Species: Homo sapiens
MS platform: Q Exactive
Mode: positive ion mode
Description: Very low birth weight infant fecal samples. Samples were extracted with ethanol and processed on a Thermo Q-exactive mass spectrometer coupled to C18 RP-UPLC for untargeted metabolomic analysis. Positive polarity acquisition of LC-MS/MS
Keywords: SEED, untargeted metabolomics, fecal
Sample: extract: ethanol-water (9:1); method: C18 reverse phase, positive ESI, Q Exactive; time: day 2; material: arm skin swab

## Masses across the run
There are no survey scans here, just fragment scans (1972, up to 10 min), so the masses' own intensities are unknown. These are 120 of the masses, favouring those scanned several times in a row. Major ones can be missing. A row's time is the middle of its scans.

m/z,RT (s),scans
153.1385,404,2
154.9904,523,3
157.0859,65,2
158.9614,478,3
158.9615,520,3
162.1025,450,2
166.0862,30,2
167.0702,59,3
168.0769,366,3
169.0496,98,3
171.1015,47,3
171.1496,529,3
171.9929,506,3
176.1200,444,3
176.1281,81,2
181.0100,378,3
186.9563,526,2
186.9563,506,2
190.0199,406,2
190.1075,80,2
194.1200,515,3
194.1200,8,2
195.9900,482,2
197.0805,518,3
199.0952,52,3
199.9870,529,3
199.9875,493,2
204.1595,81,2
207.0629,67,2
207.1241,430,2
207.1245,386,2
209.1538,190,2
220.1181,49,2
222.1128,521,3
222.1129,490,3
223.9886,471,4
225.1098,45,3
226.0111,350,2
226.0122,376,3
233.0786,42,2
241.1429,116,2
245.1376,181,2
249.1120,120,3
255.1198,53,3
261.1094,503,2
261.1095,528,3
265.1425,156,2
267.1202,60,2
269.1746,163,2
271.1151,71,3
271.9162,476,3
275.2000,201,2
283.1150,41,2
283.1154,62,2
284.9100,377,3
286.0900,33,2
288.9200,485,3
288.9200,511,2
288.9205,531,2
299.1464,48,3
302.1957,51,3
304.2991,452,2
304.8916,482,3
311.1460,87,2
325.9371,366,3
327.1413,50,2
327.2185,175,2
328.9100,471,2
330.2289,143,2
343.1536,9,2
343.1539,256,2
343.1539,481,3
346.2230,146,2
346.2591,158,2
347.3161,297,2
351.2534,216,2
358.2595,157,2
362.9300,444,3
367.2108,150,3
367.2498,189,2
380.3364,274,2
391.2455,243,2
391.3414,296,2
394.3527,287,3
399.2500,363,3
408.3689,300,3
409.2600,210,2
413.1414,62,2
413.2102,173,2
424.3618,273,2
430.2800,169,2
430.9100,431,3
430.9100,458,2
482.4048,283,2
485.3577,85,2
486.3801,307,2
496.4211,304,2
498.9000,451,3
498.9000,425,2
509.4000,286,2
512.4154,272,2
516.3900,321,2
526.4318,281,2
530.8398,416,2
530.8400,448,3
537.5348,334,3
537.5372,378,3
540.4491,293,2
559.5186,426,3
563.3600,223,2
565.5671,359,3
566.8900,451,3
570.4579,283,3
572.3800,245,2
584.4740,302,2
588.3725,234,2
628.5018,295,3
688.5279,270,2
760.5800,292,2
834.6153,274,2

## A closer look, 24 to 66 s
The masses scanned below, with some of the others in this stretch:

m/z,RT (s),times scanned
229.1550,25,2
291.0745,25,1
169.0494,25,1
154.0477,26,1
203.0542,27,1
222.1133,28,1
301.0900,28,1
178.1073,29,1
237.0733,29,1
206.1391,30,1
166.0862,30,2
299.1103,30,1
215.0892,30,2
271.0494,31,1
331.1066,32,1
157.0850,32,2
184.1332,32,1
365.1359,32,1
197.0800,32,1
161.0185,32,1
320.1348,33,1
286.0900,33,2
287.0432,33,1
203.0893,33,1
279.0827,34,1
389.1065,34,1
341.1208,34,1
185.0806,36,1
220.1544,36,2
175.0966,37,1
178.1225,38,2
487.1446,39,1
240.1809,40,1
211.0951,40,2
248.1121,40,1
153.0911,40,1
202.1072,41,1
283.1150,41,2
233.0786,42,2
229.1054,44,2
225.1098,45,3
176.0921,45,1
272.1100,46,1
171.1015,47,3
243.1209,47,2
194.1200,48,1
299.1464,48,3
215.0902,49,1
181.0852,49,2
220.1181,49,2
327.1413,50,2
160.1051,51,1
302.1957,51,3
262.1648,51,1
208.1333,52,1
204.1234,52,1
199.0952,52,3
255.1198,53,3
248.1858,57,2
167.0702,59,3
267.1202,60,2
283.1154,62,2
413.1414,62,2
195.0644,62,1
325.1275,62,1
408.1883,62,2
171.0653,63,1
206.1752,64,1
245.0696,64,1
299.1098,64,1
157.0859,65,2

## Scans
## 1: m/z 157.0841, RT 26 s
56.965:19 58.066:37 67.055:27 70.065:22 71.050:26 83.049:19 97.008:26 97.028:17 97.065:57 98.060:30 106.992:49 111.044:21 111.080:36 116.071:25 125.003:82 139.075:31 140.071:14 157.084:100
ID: By mass alone: 116.071 C5H10NO2+. Formula: undetermined. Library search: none.

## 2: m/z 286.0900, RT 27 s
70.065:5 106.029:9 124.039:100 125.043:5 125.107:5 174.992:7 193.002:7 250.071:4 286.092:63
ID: C12H16NO7+; most likely C12H15NO7 as [M+H]+. No structure assigned.
Peak assignments:
- 70.065 = C4H8N+
- 106.029 = C6H4NO+
- 124.039 = C6H6NO2+
- 250.071 = C12H12NO5+ loss of 2 H2O
- 286.092 = C12H16NO7+ precursor

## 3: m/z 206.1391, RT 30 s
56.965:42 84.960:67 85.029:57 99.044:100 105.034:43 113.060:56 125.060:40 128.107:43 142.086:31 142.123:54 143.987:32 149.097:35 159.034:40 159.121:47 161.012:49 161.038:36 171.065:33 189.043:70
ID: Tentative composition C9H20NO4+. This scan alone may not settle the call.

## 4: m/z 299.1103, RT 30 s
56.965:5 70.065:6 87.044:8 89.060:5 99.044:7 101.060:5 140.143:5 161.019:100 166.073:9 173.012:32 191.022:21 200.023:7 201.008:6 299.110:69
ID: Tentative composition C12H20NaO7+. This spectrum alone may not be enough to confirm it. Some main peaks are unassigned, so the spectrum may be mixed.

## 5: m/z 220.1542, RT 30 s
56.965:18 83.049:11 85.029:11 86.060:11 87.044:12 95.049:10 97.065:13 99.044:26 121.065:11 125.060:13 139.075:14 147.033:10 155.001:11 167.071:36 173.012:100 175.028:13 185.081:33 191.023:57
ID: The ion is C10H22NO4+. This scan alone may not settle the call. Some main peaks are unassigned, so the spectrum may be mixed.

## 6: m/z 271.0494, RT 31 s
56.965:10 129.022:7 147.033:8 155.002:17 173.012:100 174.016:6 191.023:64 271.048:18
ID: Reads as metal adduct ion.

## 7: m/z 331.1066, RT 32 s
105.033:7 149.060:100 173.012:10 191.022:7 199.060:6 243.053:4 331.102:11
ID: Formula candidates: C12H19N4O5S+, score 0.09. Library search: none.

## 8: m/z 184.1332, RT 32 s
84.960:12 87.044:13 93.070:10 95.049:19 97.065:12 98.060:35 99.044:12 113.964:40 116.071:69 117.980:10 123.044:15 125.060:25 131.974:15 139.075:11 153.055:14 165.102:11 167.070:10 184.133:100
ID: C10H18NO2+; most likely C10H17NO2 as [M+H]+. No structure assigned.
Peak assignments:
- 87.044 = C4H7O2+ loss of C6H11N
- 93.070 = C7H9+ loss of C3H9NO2
- 95.049 = C6H7O+ loss of C4H11NO
- 97.065 = C6H9O+ loss of C4H9NO
- 98.060 = C5H8NO+ loss of C5H10O
- 99.044 = C5H7O2+ loss of C5H11N
- 116.071 = C5H10NO2+ loss of C5H8
- 125.060 = C7H9O2+ loss of C3H9N
- 139.075 = C8H11O2+ loss of C2H7N
- 184.133 = C10H18NO2+ precursor

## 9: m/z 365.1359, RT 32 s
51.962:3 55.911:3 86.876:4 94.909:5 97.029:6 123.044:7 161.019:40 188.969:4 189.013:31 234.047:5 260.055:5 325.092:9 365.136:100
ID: Tentative composition C20H22NaO5+. This scan alone may not settle the call.

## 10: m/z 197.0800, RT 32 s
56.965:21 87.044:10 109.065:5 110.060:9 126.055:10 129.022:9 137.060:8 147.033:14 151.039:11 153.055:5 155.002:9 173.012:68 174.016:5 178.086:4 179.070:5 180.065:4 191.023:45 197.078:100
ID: Tentative composition C8H14NaO4+. This scan alone may not settle the call. Some main peaks are unassigned, so the spectrum may be mixed.

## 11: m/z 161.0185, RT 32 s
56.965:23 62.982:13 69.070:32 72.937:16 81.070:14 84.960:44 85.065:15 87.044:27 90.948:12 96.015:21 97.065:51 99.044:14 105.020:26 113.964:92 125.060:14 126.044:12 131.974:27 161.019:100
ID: Formula: undetermined. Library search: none.

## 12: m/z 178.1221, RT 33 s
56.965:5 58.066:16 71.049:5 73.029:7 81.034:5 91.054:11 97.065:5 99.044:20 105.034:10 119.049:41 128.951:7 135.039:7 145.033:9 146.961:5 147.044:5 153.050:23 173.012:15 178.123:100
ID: [M]+ of C11H16NO, probably trimethyl(phenacyl)azanium, C[N+](C)(C)CC(=O)c1ccccc1.

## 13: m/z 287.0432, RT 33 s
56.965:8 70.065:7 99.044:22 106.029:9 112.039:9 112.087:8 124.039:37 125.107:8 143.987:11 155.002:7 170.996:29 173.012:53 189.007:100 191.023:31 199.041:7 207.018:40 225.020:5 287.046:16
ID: By mass alone: 112.039 C5H6NO2+, 70.065 C4H8N+. Formula candidates: C11H12ClN2O5+, score 0.14. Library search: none.

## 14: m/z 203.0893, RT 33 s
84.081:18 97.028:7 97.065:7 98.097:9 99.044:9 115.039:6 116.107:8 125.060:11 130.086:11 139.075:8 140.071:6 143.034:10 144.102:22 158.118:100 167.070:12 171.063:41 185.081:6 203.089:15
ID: Precursor loses CH4O to 171.063. By mass alone: 115.039 C5H7O3+, 98.097 C6H12N+, 84.081 C5H10N+. Commonly read as 84.081 (lysine or pipecolate immonium), though other structures fit. Formula: undetermined. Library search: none.

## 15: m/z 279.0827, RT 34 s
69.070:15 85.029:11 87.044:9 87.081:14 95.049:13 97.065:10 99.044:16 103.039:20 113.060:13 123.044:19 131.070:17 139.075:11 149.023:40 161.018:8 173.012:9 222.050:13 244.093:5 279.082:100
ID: Tentative composition C12H16NaO6+. This scan alone may not settle the call.
Possible structures for C12H16O6 [M+Na]+ (probability):
- 0.18 phenylglucoside, OCC1OC(Oc2ccccc2)C(O)C(O)C1O
- 0.04 2-(hydroxymethyl)-5-(4-methoxyphenoxy)oxolane-3,4-diol, COc1ccc(OC2OC(CO)C(O)C2O)cc1
- 0.03 2-(hydroxymethyl)-5-(2-methoxyphenoxy)oxolane-3,4-diol, COc1ccccc1OC1OC(CO)C(O)C1O
- 0.75 not listed
Peak assignments:
- 69.070 = C5H9+
- 85.029 = C4H5O2+
- 87.044 = C4H7O2+
- 87.081 = C5H11O+
- 95.049 = C6H7O+
- 97.065 = C6H9O+
- 99.044 = C5H7O2+
- 103.039 = C4H7O3+
- 113.060 = C6H9O2+
- 123.044 = C7H7O2+
- 131.070 = C6H11O3+
- 139.075 = C8H11O2+
- 149.023 = C8H5O3+
- 222.050 = C9H11NaO5+•
- 279.082 = C12H16NaO6+ precursor

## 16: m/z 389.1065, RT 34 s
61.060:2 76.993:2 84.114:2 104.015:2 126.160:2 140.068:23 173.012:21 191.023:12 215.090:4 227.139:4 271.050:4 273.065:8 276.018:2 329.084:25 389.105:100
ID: The ion is C14H22NaO11+. This ion alone may not settle the call.

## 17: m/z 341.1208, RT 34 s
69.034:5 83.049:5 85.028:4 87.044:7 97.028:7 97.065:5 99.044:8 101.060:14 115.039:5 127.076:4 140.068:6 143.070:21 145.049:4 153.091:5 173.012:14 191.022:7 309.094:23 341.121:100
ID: Precursor loses CH4O to 309.094. By mass alone: 115.039 C5H7O3+, 87.044 C4H7O2+, 85.028 C4H5O2+. Formula: undetermined. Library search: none.

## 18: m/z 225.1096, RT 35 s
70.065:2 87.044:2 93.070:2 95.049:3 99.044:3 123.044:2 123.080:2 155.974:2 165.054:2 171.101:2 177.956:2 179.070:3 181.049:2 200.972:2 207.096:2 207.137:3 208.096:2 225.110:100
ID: By mass alone: 87.044 C4H7O2+, 70.065 C4H8N+. Commonly read as 70.065 (proline immonium), though other structures fit. Formula: undetermined. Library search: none.

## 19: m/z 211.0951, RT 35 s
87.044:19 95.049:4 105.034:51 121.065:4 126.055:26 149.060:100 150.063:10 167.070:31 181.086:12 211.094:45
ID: C11H15O4+; most likely C11H14O4 as [M+H]+. No structure assigned.
Possible structures for C11H14O4 [M+H]+ (probability):
- 0.48 2-(2-Hydroxyethoxy)ethyl benzoate, O=C(OCCOCCO)c1ccccc1
- 0.52 not listed
Peak assignments:
- 87.044 = C4H7O2+
- 95.049 = C6H7O+
- 105.034 = C7H5O+
- 121.065 = C8H9O+ loss of C3H6O3
- 149.060 = C9H9O2+ loss of C2H6O2
- 167.070 = C9H11O3+ loss of C2H4O
- 181.086 = C10H13O3+ loss of CH2O
- 211.094 = C11H15O4+ precursor

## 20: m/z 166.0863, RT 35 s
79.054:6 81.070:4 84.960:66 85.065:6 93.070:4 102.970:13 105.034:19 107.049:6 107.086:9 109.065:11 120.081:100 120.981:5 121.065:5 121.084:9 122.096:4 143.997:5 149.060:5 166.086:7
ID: [M+H]+ of C9H11NO2, probably Phenylalanine, NC(Cc1ccccc1)C(=O)O.
Possible structures for C9H11NO2 [M+H]+ (probability):
- 0.80 Phenylalanine, NC(Cc1ccccc1)C(=O)O
- 0.20 not listed
Peak assignments:
- 79.054 = C6H7+ (*c1ccccc1)
- 81.070 = C6H9+ loss of C3H3NO2
- 85.065 = C5H9O+ loss of C4H3NO
- 93.070 = C7H9+ (*Cc1ccccc1)
- 105.034 = C7H5O+ loss of C2H7NO
- 107.049 = C7H7O+ loss of C2H5NO
- 107.086 = C8H11+ loss of CHNO2
- 109.065 = C7H9O+ loss of C2H3NO
- 120.081 = C8H10N+ phenylalanine immonium
- 121.065 = C8H9O+ loss of CH3NO
- 122.096 = C8H12N+ loss of CO2
- 149.060 = C9H9O2+ loss of NH3
- 166.086 = C9H12NO2+ precursor

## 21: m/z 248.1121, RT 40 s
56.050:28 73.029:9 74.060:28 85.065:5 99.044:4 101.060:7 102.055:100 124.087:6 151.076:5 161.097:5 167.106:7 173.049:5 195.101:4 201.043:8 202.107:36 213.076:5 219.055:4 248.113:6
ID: Tentative composition C10H18NO6+. Class: Carboxylic acids and derivatives.
Peak assignments:
- 56.050 = C3H6N+
- 73.029 = C3H5O2+
- 74.060 = C3H8NO+
- 85.065 = C5H9O+
- 99.044 = C5H7O2+
- 101.060 = C5H9O2+
- 102.055 = C4H8NO2+
- 151.076 = C9H11O2+
- 202.107 = C9H16NO4+ loss of CH2O2
- 213.076 = C10H13O5+ loss of H2O + NH3
- 248.113 = C10H18NO6+ precursor

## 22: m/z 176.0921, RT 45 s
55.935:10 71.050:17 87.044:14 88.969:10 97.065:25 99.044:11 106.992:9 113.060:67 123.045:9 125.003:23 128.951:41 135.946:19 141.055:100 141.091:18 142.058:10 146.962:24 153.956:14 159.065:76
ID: The ion is C7H14NO4+.
Peak assignments:
- 71.050 = C4H7O+
- 87.044 = C4H7O2+ loss of C3H7NO2
- 97.065 = C6H9O+ loss of CH5NO3
- 99.044 = C5H7O2+ loss of C2H7NO2
- 113.060 = C6H9O2+ loss of CH5NO2
- 123.045 = C7H7O2+ loss of 2 H2O + NH3
- 141.055 = C7H9O3+ loss of H2O + NH3
- 159.065 = C7H11O4+ loss of NH3

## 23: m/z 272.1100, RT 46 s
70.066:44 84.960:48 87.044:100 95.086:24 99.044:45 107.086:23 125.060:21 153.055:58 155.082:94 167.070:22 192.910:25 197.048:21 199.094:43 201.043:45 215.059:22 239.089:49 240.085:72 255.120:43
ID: Tentative composition C10H19NNaO6+. This ion alone may not settle the call.
Peak assignments:
- 70.066 = C4H8N+
- 87.044 = C4H7O2+
- 95.086 = C7H11+
- 99.044 = C5H7O2+
- 107.086 = C8H11+
- 125.060 = C7H9O2+
- 153.055 = C8H9O3+
- 167.070 = C9H11O3+
- 199.094 = C8H16NaO4+ loss of C2H3NO2
- 240.085 = C9H15NNaO5+ loss of CH4O

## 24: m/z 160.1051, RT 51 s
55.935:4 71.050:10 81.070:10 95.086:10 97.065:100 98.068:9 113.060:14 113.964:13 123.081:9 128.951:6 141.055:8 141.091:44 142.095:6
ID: C8H15O3+; most likely C8H14O3 as [M+H]+. No structure assigned. What was isolated is the M+1 isotope of that ion.

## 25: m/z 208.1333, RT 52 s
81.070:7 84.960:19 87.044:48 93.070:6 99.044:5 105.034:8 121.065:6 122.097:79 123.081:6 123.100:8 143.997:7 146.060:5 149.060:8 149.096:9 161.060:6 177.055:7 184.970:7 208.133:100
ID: The ion is C12H18NO2+.
Peak assignments:
- 81.070 = C6H9+
- 87.044 = C4H7O2+
- 93.070 = C7H9+
- 99.044 = C5H7O2+
- 105.034 = C7H5O+
- 121.065 = C8H9O+ loss of C4H9NO
- 122.097 = C8H12N+ loss of C4H6O2
- 146.060 = C9H8NO+
- 149.060 = C9H9O2+ loss of C3H9N
- 149.096 = C10H13O+ loss of C2H5NO
- 208.133 = C12H18NO2+ precursor

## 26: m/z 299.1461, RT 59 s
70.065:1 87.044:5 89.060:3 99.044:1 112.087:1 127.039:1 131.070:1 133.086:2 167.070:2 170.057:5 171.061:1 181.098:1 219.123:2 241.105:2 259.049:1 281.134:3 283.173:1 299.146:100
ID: By mass alone: 89.060 C4H9O2+, 87.044 C4H7O2+, 70.065 C4H8N+. Commonly read as 89.060 (polyethylene glycol unit), 70.065 (proline immonium), though other structures fit. Formula: undetermined. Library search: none.

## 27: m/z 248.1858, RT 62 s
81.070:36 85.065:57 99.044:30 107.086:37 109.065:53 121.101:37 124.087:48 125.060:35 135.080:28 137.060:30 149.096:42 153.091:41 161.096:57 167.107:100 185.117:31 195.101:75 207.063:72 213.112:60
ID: C12H26NO4+; most likely C12H22O4 as [M+NH4]+. No structure assigned.
Peak assignments:
- 81.070 = C6H9+
- 85.065 = C5H9O+
- 99.044 = C5H7O2+
- 107.086 = C8H11+
- 109.065 = C7H9O+
- 121.101 = C9H13+
- 125.060 = C7H9O2+
- 135.080 = C9H11O+
- 149.096 = C10H13O+
- 153.091 = C9H13O2+
- 167.107 = C10H15O2+
- 185.117 = C10H17O3+

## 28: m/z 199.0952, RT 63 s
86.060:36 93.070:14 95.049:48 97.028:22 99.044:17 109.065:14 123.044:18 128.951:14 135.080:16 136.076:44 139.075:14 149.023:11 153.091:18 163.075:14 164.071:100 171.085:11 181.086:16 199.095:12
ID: C10H15O4+; most likely C10H14O4 as [M+H]+. No structure assigned.
Peak assignments:
- 93.070 = C7H9+
- 95.049 = C6H7O+
- 97.028 = C5H5O2+
- 99.044 = C5H7O2+
- 109.065 = C7H9O+ loss of C3H6O3
- 123.044 = C7H7O2+ loss of C3H8O2
- 135.080 = C9H11O+ loss of CH2O2 + H2O
- 139.075 = C8H11O2+ loss of C2H4O2
- 153.091 = C9H13O2+ loss of CH2O2
- 163.075 = C10H11O2+ loss of 2 H2O
- 181.086 = C10H13O3+ loss of H2O
- 199.095 = C10H15O4+ precursor

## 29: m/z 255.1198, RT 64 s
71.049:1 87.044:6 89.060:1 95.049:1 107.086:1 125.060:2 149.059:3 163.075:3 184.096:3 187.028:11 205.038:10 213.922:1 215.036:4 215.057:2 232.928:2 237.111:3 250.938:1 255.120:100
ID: Tentative composition C11H20NaO5+. This scan alone may not settle the call.

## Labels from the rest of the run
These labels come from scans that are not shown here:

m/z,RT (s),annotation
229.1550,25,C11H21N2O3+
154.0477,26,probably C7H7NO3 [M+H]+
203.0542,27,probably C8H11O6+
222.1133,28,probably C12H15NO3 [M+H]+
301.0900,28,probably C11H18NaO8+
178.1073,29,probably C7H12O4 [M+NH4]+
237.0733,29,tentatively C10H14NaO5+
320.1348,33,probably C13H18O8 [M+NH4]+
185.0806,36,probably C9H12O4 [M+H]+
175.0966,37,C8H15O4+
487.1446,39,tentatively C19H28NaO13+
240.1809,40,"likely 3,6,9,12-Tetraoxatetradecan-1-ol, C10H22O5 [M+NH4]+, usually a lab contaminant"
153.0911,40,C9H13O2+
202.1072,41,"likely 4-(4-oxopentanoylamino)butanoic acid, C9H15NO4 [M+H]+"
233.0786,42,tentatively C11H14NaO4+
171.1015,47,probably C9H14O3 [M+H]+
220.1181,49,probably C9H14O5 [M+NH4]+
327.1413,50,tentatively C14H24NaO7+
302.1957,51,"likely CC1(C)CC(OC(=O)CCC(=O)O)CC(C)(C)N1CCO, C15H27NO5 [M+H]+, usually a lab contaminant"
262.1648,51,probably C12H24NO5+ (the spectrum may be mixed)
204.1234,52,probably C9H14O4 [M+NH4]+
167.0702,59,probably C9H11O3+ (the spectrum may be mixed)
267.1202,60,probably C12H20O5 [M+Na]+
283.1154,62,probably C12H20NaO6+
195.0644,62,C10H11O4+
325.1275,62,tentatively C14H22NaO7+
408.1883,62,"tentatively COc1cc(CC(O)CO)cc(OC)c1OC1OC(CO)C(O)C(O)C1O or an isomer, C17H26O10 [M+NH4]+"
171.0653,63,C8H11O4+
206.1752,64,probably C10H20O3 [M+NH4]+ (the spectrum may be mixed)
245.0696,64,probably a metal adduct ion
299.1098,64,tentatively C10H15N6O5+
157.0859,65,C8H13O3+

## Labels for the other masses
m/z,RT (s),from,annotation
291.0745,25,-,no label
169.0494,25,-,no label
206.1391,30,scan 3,tentatively C9H20NO4+
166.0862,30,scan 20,"likely Phenylalanine, C9H11NO2 [M+H]+"
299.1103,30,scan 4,tentatively C12H20NaO7+ (the spectrum may be mixed)
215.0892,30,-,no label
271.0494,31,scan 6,probably a metal adduct ion
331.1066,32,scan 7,no label
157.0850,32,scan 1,no label
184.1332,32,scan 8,probably C10H17NO2 [M+H]+
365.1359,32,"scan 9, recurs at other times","tentatively C20H22NaO5+ (perhaps background, or a peak's tail)"
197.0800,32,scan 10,tentatively C8H14NaO4+ (the spectrum may be mixed)
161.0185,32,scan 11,no label
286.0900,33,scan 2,probably C12H15NO7 [M+H]+
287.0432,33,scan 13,no label
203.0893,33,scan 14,no label
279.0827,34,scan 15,tentatively C12H16NaO6+
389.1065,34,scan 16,probably C14H22NaO11+
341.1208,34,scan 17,no label
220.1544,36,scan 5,probably C10H22NO4+ (the spectrum may be mixed)
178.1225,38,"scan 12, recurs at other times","likely trimethyl(phenacyl)azanium, C11H16NO [M]+ (perhaps background, or a peak's tail)"
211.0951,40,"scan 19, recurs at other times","probably C11H14O4 [M+H]+ (perhaps background, or a peak's tail)"
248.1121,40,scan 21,tentatively C10H18NO6+
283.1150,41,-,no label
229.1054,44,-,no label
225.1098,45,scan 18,no label
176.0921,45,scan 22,C7H14NO4+
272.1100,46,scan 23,tentatively C10H19NNaO6+
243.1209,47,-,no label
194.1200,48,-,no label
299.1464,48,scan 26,no label
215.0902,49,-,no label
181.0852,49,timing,probably [M+H-H2O]+ of the molecule that gives 199.0952 (C10H14O4)
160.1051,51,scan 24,perhaps an isotope peak of C8H15O3+
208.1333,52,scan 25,C12H18NO2+
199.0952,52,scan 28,probably C10H14O4 [M+H]+
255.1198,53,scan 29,tentatively C11H20NaO5+
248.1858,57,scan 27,probably C12H22O4 [M+NH4]+
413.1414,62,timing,probably [M+Na]+ of the molecule that gives 408.1883 (tentatively COc1cc(CC(O)CO)cc(OC)c1OC1OC(CO)C(O)C(O)C1O or an isomer)

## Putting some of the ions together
- At 52 s, 2 masses probably come from one molecule, C10H14O4: 199.0952 [M+H]+ and 181.0852 [M+H-H2O]+.
- At 62 s, 2 masses probably come from one molecule, tentatively COc1cc(CC(O)CO)cc(OC)c1OC1OC(CO)C(O)C(O)C1O or an isomer (C17H26O10): 408.1883 [M+NH4]+ and 413.1414 [M+Na]+.